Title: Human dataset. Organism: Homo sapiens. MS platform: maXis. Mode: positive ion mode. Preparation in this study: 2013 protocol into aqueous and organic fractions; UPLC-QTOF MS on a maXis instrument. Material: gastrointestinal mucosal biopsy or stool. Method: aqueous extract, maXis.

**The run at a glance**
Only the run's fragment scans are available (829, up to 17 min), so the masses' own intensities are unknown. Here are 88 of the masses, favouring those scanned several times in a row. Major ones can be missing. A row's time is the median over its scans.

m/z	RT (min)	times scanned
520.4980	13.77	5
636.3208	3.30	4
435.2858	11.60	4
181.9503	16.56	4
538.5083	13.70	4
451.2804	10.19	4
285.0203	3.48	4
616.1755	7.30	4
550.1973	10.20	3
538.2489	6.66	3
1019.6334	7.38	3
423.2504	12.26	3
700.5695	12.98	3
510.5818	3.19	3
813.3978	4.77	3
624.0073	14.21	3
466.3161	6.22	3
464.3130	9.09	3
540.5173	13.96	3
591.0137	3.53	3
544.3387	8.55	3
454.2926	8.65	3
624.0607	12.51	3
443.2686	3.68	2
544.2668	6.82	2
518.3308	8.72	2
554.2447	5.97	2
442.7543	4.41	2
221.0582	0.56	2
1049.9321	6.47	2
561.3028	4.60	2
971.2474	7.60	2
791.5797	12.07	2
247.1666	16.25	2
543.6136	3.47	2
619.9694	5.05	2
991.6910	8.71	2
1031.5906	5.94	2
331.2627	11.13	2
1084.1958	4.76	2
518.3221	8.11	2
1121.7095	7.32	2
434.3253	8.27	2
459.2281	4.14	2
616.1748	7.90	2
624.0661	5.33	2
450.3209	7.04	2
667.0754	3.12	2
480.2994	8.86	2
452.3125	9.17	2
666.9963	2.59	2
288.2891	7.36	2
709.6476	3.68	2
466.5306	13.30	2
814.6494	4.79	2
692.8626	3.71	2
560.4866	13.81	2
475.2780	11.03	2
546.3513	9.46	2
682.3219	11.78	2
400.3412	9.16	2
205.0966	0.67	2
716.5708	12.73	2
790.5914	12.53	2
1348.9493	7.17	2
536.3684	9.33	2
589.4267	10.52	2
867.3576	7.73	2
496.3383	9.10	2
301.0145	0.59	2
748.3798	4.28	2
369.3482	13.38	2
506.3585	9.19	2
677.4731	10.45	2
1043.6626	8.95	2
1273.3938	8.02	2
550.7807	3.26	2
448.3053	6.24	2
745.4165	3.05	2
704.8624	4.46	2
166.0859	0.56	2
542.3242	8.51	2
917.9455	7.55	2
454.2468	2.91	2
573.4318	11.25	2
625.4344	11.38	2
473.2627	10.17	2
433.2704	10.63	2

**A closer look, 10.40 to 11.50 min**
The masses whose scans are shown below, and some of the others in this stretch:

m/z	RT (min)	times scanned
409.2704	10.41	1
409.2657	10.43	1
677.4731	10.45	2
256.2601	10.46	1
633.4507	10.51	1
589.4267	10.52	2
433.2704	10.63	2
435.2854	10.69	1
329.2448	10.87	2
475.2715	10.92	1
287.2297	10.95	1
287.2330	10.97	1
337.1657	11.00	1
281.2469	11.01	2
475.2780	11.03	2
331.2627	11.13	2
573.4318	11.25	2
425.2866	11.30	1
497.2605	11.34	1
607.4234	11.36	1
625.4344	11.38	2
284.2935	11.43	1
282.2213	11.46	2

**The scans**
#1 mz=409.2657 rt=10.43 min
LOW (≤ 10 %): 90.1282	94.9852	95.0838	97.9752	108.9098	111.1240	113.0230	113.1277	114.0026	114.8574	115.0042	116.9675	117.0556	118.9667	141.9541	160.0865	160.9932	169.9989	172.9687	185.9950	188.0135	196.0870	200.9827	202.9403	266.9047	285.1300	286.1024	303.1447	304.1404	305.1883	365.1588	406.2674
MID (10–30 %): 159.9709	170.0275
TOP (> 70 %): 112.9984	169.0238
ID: Fragments with one fitting formula: 169.0238 C6H5N2O4+, 113.0230 C5H5O3+.

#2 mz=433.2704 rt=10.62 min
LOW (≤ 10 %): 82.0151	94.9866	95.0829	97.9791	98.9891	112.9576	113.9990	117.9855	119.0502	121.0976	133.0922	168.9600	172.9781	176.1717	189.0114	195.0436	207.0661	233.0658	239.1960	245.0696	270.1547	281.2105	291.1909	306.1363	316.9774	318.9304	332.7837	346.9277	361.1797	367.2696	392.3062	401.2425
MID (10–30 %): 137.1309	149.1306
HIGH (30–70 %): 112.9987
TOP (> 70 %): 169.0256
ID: Tentative composition C22H42O6P+.
Peaks:
- 401.2425 C21H38O5P+ loss of CH4O
- 281.2105 C17H29O3+
- 169.0256 C4H10O5P+
- 112.9987 CH6O4P+

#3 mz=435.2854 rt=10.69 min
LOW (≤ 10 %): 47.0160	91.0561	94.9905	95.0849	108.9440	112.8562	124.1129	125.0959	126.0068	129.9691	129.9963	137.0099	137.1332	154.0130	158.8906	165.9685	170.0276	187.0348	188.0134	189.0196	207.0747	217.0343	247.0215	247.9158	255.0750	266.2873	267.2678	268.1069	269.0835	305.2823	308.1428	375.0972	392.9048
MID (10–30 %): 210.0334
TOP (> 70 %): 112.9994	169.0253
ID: Tentative composition C22H44O6P+. This scan alone may not settle the call.
Peaks:
- 267.2678 C18H35O+
- 169.0253 C4H10O5P+
- 112.9994 CH6O4P+

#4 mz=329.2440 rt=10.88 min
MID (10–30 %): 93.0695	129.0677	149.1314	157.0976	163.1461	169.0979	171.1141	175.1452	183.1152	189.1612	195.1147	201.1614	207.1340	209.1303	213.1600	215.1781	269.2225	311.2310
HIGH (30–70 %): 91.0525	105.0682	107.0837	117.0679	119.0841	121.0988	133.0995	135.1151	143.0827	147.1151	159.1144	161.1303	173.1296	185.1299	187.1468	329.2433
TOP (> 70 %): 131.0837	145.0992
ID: Tentative composition C20H34NaO2+. This scan alone may not settle the call.
Peaks:
- 329.2433 C20H34NaO2+ precursor
- 215.1781 C16H23+
- 207.1340 C11H20NaO2+
- 187.1468 C14H19+
- 149.1314 C11H17+
- 119.0841 C9H11+
- 93.0695 C7H9+

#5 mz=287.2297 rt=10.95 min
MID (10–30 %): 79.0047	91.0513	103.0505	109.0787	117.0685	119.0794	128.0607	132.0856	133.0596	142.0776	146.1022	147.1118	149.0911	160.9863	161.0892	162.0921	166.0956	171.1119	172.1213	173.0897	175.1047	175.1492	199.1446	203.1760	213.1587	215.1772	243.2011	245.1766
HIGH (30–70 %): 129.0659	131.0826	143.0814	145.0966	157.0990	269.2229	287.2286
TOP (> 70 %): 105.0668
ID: No annotation.

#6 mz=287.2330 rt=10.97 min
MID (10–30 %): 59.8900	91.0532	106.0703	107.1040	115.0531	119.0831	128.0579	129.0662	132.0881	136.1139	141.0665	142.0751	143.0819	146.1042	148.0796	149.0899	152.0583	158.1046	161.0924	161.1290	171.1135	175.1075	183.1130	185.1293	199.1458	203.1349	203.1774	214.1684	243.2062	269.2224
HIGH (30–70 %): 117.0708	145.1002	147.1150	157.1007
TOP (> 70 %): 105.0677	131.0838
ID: Tentative composition C18H32NaO+. This ion alone may not settle the call.

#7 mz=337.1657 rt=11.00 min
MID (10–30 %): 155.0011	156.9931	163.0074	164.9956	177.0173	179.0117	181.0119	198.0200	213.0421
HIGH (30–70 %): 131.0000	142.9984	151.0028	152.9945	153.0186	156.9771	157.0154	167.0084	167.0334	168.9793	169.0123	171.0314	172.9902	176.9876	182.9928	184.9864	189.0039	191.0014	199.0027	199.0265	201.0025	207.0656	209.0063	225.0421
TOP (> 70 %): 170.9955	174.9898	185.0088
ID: Reads as metal adduct ion.

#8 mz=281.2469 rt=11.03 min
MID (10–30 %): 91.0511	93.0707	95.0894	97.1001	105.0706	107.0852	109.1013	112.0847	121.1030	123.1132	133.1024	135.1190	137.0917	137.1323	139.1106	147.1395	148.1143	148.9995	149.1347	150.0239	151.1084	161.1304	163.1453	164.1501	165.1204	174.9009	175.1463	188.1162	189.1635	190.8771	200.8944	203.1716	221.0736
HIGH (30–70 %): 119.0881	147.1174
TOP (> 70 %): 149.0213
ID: Ion formula C18H33O2+; adduct and structure open. Some main peaks are unassigned, so the spectrum may be mixed.

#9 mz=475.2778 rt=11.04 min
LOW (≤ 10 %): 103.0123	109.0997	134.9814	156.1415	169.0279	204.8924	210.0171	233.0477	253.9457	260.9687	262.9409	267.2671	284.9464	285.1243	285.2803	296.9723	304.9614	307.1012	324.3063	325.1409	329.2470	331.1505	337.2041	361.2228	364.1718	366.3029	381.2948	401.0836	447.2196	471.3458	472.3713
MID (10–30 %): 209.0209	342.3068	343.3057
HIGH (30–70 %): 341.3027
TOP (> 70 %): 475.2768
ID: Tentative composition C22H45NaO7P+.

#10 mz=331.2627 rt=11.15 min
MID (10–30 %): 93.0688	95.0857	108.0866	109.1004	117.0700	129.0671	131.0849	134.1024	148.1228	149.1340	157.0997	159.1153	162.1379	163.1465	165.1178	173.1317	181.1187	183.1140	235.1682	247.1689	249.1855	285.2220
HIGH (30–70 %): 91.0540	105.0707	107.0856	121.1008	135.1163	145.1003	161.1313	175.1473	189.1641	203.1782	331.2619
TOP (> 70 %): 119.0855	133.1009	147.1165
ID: Likely formula C22H34O2 ([M+H]+, ion C22H35O2+).
Peaks:
- 331.2619 C22H35O2+ precursor
- 247.1689 C16H23O2+ loss of C6H12
- 235.1682 C15H23O2+ loss of C7H12
- 203.1782 C15H23+
- 189.1641 C14H21+
- 175.1473 C13H19+
- 173.1317 C13H17+
- 161.1313 C12H17+
- 159.1153 C12H15+
- 157.0997 C12H13+
- 147.1165 C11H15+
- 145.1003 C11H13+
- 135.1163 C10H15+
- 133.1009 C10H13+
- 131.0849 C10H11+
- 121.1008 C9H13+
- 119.0855 C9H11+
- 117.0700 C9H9+
- 109.1004 C8H13+
- 107.0856 C8H11+
- 95.0857 C7H11+
- 93.0688 C7H9+
- 91.0540 C7H7+

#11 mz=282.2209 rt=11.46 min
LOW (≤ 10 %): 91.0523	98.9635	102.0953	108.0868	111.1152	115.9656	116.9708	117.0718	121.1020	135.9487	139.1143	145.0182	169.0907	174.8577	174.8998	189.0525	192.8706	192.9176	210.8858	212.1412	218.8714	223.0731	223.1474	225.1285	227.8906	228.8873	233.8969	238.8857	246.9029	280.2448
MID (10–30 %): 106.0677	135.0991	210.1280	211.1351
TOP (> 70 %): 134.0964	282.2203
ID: Likely formula C20H27N ([M+H]+, ion C20H28N+).
Peaks:
- 282.2203 C20H28N+ precursor
- 223.1474 C17H19+ loss of C3H9N
- 211.1351 C15H17N+•
- 210.1280 C15H16N+ loss of C5H12
- 134.0964 C9H12N+

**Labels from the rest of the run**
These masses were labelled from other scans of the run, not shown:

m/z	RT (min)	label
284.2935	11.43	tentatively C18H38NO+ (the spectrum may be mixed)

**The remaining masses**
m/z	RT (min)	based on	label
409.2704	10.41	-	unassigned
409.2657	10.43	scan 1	unassigned
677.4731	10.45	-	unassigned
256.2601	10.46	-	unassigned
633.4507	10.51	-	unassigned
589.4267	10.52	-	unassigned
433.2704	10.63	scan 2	tentatively C22H42O6P+
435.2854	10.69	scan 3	tentatively C22H44O6P+
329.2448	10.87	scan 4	tentatively C20H34NaO2+
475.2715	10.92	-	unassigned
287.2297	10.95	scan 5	unassigned
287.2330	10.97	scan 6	tentatively C18H32NaO+
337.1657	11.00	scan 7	probably a metal adduct ion
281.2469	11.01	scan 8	probably C18H33O2+ (the spectrum may be mixed)
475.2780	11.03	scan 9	tentatively C22H45NaO7P+
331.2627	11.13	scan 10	probably C22H34O2 [M+H]+
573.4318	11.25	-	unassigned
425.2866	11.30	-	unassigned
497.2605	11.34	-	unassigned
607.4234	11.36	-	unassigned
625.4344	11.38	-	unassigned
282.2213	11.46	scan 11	probably C20H27N [M+H]+